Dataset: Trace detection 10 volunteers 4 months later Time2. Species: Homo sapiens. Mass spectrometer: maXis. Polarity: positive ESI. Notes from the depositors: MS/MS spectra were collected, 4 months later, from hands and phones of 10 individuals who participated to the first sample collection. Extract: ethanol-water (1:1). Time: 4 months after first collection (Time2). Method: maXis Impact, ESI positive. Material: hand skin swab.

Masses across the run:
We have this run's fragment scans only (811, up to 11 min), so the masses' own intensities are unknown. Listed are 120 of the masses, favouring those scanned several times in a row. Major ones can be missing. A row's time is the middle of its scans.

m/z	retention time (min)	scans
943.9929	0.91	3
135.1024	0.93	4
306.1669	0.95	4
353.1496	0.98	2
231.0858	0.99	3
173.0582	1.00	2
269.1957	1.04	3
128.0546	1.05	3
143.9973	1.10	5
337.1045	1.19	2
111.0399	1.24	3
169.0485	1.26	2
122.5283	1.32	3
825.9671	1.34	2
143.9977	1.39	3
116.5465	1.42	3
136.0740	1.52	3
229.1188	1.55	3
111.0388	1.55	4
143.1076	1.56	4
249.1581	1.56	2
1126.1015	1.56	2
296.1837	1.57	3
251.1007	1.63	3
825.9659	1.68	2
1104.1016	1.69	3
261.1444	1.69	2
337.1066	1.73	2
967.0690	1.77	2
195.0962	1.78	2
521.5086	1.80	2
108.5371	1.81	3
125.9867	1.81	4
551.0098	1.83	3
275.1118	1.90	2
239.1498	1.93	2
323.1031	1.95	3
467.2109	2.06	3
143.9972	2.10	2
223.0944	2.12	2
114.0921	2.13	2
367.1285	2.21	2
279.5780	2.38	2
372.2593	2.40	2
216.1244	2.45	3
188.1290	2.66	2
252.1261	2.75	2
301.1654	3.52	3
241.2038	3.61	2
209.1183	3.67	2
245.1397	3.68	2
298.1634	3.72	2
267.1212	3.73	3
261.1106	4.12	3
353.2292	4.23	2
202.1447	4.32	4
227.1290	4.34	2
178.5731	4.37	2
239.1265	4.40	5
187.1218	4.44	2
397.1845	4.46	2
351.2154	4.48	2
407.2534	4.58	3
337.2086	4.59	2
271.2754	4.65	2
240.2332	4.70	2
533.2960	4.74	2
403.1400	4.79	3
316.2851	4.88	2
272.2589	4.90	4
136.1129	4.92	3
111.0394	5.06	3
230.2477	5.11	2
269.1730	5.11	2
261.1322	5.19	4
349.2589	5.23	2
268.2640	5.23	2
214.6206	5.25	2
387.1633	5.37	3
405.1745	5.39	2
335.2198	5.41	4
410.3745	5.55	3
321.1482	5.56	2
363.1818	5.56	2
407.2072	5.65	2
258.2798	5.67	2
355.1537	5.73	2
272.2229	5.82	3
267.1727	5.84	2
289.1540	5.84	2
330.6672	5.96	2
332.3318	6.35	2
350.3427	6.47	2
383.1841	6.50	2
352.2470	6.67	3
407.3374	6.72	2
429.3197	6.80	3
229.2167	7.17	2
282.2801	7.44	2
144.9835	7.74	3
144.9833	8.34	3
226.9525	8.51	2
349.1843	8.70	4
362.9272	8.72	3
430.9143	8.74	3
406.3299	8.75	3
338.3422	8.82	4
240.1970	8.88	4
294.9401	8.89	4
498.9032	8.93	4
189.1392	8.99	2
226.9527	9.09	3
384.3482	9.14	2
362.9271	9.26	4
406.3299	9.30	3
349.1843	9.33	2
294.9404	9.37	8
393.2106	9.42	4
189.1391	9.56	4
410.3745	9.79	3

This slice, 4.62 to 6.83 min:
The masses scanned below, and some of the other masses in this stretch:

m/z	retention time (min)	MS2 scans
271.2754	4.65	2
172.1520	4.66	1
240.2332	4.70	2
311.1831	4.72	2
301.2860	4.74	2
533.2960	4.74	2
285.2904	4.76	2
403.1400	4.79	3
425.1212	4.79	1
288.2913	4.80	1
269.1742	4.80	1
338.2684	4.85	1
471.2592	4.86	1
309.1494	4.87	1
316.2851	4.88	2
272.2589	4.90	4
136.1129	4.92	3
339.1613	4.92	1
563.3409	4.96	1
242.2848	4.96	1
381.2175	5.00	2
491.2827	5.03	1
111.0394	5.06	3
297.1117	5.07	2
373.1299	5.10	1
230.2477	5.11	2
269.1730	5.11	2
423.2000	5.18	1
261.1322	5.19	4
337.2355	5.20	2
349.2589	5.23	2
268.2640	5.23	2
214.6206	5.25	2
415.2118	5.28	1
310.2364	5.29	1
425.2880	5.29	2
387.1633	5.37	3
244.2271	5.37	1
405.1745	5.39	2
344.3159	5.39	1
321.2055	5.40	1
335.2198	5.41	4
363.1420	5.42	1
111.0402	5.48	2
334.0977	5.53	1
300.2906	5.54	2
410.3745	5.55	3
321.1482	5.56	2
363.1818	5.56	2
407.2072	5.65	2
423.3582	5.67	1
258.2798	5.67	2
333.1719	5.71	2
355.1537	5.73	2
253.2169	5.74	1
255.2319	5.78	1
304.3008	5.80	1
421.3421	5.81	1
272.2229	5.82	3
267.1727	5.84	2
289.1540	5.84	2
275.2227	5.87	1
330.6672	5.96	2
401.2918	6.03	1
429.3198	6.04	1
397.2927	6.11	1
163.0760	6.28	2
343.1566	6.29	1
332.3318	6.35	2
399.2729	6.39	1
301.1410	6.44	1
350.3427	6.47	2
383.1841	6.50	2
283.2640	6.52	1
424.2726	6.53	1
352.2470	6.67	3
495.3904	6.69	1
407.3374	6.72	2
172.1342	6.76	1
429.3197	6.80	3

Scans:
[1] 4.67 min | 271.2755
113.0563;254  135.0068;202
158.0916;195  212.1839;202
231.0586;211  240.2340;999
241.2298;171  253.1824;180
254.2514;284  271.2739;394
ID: Tentative composition C16H35N2O+. A better scan would help confirm this. Much of the strong signal is not assigned to this ion.

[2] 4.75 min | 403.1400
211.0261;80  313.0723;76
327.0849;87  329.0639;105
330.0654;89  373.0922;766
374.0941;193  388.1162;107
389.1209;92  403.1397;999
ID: [M+H]+ of C21H22O8; a weak lead is Nobiletin, COc1ccc(-c2cc(=O)c3c(OC)c(OC)c(OC)c(OC)c3o2)cc1OC or something close to it.
Peaks:
  313.0723: C17H13O6+ (C4H10O2 lost)
  327.0849: C18H15O6+ (C3H8O2 lost)
  329.0639: C17H13O7+ (C4H10O lost)
  373.0922: C19H17O8+ (C2H6 lost)
  389.1209: C20H21O8+ (CH2 lost)
  403.1397: precursor
Possible structures for C21H22O8 [M+H]+ (probability):
  Nobiletin, COc1ccc(-c2cc(=O)c3c(OC)c(OC)c(OC)c(OC)c3o2)cc1OC (9%)
  Hexamethylquercetagetin, COc1ccc(-c2oc3cc(OC)c(OC)c(OC)c3c(=O)c2OC)cc1OC (4%)
  not listed (87%)

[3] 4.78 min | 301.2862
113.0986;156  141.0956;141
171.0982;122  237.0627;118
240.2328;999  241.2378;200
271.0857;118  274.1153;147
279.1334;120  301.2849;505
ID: Tentative composition C17H37N2O2+.

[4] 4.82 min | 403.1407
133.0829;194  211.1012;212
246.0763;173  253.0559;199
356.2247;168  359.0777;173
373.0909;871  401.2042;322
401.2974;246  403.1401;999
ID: Ion formula C21H23O8+; adduct and structure open. A better scan would help confirm this. Much of the strong signal is not assigned to this ion.

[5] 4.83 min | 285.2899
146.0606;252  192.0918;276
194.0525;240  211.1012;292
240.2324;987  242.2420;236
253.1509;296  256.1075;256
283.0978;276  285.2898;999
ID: Tentative composition C17H37N2O+. A better scan would help confirm this. Much of the strong signal is not assigned to this ion.

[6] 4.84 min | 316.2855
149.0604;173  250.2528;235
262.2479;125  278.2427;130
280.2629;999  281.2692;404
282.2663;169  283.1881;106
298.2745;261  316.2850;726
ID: Tentative composition C18H38NO3+.
Peaks:
  250.2528: C17H32N+
  280.2629: C18H34NO+ (2 H2O lost)
  298.2745: C18H36NO2+ (H2O lost)
  316.2850: precursor

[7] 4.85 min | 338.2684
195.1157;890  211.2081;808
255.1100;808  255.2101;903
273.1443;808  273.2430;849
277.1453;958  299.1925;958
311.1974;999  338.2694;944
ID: Tentative composition C18H37NNaO3+. Another ion of the same compound would help confirm this. Much of the strong signal is not assigned to this ion.

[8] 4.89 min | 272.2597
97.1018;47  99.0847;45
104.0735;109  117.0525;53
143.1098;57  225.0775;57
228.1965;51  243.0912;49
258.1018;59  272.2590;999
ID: Tentative composition C16H34NO2+. A better scan would help confirm this.

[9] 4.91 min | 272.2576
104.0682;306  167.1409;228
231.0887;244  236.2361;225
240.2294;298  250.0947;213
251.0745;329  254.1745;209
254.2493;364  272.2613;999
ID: Tentative composition C16H34NO2+. Much of the strong signal is not assigned to this ion.

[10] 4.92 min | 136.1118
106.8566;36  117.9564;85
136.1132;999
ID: Tentative composition C9H14N+. A better scan would help confirm this.

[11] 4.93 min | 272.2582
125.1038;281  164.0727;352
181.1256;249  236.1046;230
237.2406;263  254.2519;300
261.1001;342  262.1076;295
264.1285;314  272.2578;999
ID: Tentative composition C16H34NO2+. A better scan would help confirm this. Much of the strong signal is not assigned to this ion.

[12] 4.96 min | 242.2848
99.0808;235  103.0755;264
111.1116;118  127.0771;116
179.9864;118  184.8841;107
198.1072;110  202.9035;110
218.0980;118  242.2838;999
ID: Tentative composition C16H36N+.

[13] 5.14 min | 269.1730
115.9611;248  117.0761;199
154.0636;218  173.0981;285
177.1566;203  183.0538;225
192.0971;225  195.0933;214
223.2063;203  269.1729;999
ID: Tentative composition C13H26NaO4+. Another ion of the same compound would help confirm this. Much of the strong signal is not assigned to this ion.

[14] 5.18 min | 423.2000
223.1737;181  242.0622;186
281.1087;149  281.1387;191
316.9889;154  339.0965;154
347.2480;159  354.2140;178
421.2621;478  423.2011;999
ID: Tentative composition C20H32NaO8+. Another ion of the same compound would help confirm this. Much of the strong signal is not assigned to this ion.

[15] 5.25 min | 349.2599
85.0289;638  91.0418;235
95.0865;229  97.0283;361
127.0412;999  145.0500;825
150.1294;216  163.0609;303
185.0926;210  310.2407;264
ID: Tentative composition C18H37O6+. Much of the strong signal is not assigned to this ion.

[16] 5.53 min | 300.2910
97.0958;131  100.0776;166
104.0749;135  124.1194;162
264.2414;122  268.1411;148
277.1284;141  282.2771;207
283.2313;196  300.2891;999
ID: Tentative composition C18H38NO2+.

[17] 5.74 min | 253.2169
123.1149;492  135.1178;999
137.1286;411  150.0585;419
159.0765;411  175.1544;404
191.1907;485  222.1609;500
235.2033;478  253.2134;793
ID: Tentative composition C16H29O2+.

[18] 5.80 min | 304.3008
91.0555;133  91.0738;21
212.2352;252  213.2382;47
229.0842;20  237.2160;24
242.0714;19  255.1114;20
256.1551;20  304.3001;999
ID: Ion formula C21H38N+; adduct and structure open. Likely class: Benzene and substituted derivatives.
Peaks:
  91.0555: C7H7+
  212.2352: C14H30N+ (C7H8 lost)
  304.3001: precursor

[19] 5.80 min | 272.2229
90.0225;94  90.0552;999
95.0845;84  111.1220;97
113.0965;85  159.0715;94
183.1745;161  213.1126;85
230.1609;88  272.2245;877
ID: Ion formula C15H30NO3+; adduct and structure open.
Peaks:
  90.0552: C3H8NO2+
  95.0845: C7H11+
  113.0965: C7H13O+
  183.1745: C12H23O+ (C3H7NO2 lost)
  272.2245: precursor
Possible structures for C15H29NO3 [M+H]+ (probability):
  2-(dodecanoylamino)propanoic acid, CCCCCCCCCCCC(=O)NC(C)C(=O)O (6%)
  N-Dodecanoyl-N-methylglycine, CCCCCCCCCCCC(=O)N(C)CC(=O)O (5%)
  not listed (89%)

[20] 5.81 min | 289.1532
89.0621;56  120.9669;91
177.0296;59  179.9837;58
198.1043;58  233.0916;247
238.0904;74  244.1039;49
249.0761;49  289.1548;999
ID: [M+Na]+ of C12H27O4P; best candidate, uncertain: Triisobutyl phosphate, CC(C)COP(=O)(OCC(C)C)OCC(C)C.

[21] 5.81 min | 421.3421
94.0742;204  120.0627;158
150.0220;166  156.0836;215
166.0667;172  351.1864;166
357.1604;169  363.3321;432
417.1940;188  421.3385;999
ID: Tentative composition C23H46N2NaO3+. Another ion of the same compound would help confirm this.

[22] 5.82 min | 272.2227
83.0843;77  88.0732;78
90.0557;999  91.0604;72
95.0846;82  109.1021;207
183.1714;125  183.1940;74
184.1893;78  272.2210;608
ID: Ion formula C15H30NO3+; adduct and structure open. A better scan would help confirm this.
Peaks:
  83.0843: C6H11+
  90.0557: C3H8NO2+
  95.0846: C7H11+
  109.1021: C8H13+
  272.2210: precursor
Possible structures for C15H29NO3 [M+H]+ (probability):
  2-(dodecanoylamino)propanoic acid, CCCCCCCCCCCC(=O)NC(C)C(=O)O (9%)
  N-Dodecanoyl-N-methylglycine, CCCCCCCCCCCC(=O)N(C)CC(=O)O (3%)
  not listed (88%)

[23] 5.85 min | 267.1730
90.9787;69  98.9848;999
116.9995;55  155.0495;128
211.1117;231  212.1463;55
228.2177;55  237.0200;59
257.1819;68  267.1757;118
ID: Appears at about the same time as scan 20, and together they fit one molecule, C12H27O4P, as [M+Na]+ there and [M+H]+ here. The ion is then C12H28O4P+.
Peaks:
  98.9848: H4O4P+
Possible structures for C12H27O4P [M+H]+ (probability):
  Tributyl phosphate, CCCCOP(=O)(OCCCC)OCCCC (45%)
  Triisobutyl phosphate, CC(C)COP(=O)(OCC(C)C)OCC(C)C (3%)
  not listed (52%)

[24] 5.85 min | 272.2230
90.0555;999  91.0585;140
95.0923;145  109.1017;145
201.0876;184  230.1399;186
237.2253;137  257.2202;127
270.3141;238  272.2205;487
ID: Ion formula C15H30NO3+; adduct and structure open. Much of the strong signal is not assigned to this ion.

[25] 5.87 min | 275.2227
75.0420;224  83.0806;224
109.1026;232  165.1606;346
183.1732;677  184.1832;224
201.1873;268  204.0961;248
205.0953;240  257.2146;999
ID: Tentative composition C15H31O4+. Much of the strong signal is not assigned to this ion.

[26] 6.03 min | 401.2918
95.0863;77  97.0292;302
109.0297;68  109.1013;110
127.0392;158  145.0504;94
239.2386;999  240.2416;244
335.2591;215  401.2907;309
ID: Ion formula C22H41O6+; adduct and structure open.
Peaks:
  95.0863: C7H11+
  97.0292: C5H5O2+
  109.0297: C6H5O2+
  109.1013: C8H13+
  127.0392: C6H7O3+
  145.0504: C6H9O4+
  239.2386: C16H31O+
  335.2591: C21H35O3+
  401.2907: precursor

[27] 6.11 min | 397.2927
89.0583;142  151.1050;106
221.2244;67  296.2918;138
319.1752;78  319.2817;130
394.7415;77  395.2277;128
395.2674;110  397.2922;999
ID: Tentative composition C21H42NaO5+. Another ion of the same compound would help confirm this.

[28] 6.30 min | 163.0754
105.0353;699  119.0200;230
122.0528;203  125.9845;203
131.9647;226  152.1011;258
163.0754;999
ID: Ion formula C10H11O2+; adduct and structure open. A better scan would help confirm this. Much of the strong signal is not assigned to this ion.

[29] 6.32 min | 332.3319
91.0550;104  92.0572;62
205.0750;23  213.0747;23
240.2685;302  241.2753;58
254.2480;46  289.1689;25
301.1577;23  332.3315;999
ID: [M]+ of C23H42N; a weak lead is Benzyl-dimethyl-tetradecylammonium, CCCCCCCCCCCCCC[N+](C)(C)Cc1ccccc1 or something close to it.
Peaks:
  91.0550: C7H7+
  240.2685: C16H34N+ (C7H8 lost)
  332.3315: precursor

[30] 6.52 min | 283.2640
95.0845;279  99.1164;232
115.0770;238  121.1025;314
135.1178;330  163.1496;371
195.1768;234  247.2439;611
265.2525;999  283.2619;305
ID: Likely formula C18H34O2 ([M+H]+, ion C18H35O2+).
Peaks:
  95.0845: C7H11+
  99.1164: C7H15+
  115.0770: C6H11O2+
  121.1025: C9H13+
  135.1178: C10H15+
  247.2439: C18H31+ (2 H2O lost)
  265.2525: C18H33O+ (H2O lost)
  283.2619: precursor

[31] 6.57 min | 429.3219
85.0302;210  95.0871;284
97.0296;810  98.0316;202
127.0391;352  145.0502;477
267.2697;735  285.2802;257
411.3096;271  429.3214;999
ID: Tentative composition C24H45O6+.
Peaks:
  95.0871: C7H11+
  97.0296: C5H5O2+
  127.0391: C6H7O3+
  145.0502: C6H9O4+
  267.2697: C18H35O+
  285.2802: C18H37O2+
  411.3096: C24H43O5+ (H2O lost)
  429.3214: precursor

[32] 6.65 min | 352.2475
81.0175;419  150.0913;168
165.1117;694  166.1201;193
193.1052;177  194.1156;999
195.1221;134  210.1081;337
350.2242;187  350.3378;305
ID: Tentative composition C20H34NO4+.
Peaks:
  150.0913: C9H12NO+
  165.1117: C7H17O4+
  194.1156: C11H16NO2+

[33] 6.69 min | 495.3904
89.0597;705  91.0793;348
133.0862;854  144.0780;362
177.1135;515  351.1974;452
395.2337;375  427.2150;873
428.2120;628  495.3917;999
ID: Tentative composition C26H55O8+. A better scan would help confirm this. Much of the strong signal is not assigned to this ion.

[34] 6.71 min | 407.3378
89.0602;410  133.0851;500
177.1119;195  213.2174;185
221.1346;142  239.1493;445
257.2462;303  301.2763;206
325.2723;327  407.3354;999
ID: [M+H]+ of C22H46O6; a weak lead is Laureth-5, CCCCCCCCCCCCOCCOCCOCCOCCOCCO or something close to it.
Peaks:
  239.1493: C10H23O6+
  257.2462: C16H33O2+
  301.2763: C18H37O3+
  325.2723: C20H37O3+
  407.3354: precursor
Possible structures for C22H46O6 [M+H]+ (probability):
  Laureth-5, CCCCCCCCCCCCOCCOCCOCCOCCOCCO (40%)
  CCCCCCCC(C)CCCOCCOCCOCCOCCOCCO (5%)
  CCCCCCC(C)CCCCOCCOCCOCCOCCOCCO (4%)
  CCCC(C)CCCCCCCOCCOCCOCCOCCOCCO (4%)
  CCCCCC(C)CCCCCOCCOCCOCCOCCOCCO (4%)
  not listed (43%)

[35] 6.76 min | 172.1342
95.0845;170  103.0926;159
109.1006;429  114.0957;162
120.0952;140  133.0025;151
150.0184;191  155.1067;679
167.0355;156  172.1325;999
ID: Tentative composition C9H18NO2+.
Peaks:
  95.0845: C7H11+ (C2H7NO2 lost)
  109.1006: C8H13+ (CH5NO2 lost)
  155.1067: C9H15O2+ (NH3 lost)
  172.1325: precursor

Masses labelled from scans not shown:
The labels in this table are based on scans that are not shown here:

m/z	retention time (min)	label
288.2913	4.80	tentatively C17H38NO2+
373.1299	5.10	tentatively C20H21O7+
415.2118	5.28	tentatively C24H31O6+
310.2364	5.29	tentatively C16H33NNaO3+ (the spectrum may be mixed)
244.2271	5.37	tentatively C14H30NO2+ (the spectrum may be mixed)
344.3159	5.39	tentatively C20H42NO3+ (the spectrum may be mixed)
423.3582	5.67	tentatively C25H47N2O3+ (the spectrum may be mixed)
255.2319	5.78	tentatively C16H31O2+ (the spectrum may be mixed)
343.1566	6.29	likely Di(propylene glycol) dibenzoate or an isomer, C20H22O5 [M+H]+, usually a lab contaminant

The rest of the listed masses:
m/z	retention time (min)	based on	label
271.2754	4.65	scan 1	tentatively C16H35N2O+ (the spectrum may be mixed)
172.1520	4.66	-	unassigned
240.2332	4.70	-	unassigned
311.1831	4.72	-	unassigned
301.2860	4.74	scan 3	tentatively C17H37N2O2+
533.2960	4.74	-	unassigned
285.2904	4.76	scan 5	tentatively C17H37N2O+ (the spectrum may be mixed)
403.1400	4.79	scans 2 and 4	tentatively Nobiletin or an isomer, C21H22O8 [M+H]+
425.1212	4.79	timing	probably [M+Na]+ of the molecule that gives 403.1400 (tentatively Nobiletin or an isomer)
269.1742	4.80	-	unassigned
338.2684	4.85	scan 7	tentatively C18H37NNaO3+ (the spectrum may be mixed)
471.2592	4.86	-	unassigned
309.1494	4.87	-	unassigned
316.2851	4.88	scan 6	tentatively C18H38NO3+
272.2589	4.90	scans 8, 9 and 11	tentatively C16H34NO2+
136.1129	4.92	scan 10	tentatively C9H14N+
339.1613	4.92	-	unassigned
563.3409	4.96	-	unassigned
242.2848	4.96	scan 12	tentatively C16H36N+
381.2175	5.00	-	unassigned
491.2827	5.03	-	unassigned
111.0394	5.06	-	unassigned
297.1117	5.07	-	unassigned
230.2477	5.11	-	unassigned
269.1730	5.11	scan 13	tentatively C13H26NaO4+ (the spectrum may be mixed)
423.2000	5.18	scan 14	tentatively C20H32NaO8+ (the spectrum may be mixed)
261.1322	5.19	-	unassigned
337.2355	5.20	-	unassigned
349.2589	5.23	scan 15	tentatively C18H37O6+ (the spectrum may be mixed)
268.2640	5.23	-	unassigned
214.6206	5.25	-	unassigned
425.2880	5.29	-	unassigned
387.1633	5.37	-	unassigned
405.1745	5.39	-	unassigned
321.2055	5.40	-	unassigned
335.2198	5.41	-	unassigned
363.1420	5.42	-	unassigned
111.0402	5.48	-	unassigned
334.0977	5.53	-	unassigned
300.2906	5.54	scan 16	tentatively C18H38NO2+
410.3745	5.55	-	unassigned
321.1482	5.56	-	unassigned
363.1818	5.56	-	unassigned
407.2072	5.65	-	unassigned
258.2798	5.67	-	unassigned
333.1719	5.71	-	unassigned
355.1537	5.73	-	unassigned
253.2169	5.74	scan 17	tentatively C16H29O2+
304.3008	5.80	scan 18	C21H38N+
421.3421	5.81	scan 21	tentatively C23H46N2NaO3+
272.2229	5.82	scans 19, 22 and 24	C15H30NO3+
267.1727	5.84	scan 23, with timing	probably [M+H]+ of the molecule that gives 289.1540 (tentatively Triisobutyl phosphate), usually a lab contaminant
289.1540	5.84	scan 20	tentatively Triisobutyl phosphate, C12H27O4P [M+Na]+, usually a lab contaminant
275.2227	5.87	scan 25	tentatively C15H31O4+ (the spectrum may be mixed)
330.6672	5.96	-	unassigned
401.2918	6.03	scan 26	C22H41O6+
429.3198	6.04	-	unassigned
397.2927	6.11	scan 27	tentatively C21H42NaO5+
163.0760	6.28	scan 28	probably C10H11O2+ (the spectrum may be mixed)
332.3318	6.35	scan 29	tentatively Benzyl-dimethyl-tetradecylammonium or an isomer, C23H42N [M]+, usually a lab contaminant
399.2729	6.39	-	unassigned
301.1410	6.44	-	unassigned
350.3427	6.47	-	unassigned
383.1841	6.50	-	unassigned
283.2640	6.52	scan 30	probably C18H34O2 [M+H]+
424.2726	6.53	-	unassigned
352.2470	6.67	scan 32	tentatively C20H34NO4+
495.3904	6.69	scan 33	tentatively C26H55O8+ (the spectrum may be mixed)
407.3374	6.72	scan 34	tentatively Laureth-5 or an isomer, C22H46O6 [M+H]+, usually a lab contaminant
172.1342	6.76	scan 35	tentatively C9H18NO2+
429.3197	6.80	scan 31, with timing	tentatively C24H45O6+, though it may just be [M+Na]+ of the molecule that gives 407.3374 (tentatively Laureth-5 or an isomer), usually a lab contaminant

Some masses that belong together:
- At 4.79 min, 2 masses probably come from one molecule, tentatively Nobiletin or an isomer (C21H22O8): 403.1400 [M+H]+ and 425.1212 [M+Na]+.
- At 5.84 min, 2 masses probably come from one molecule, tentatively Triisobutyl phosphate (C12H27O4P), usually a lab contaminant: 289.1540 [M+Na]+ and 267.1727 [M+H]+.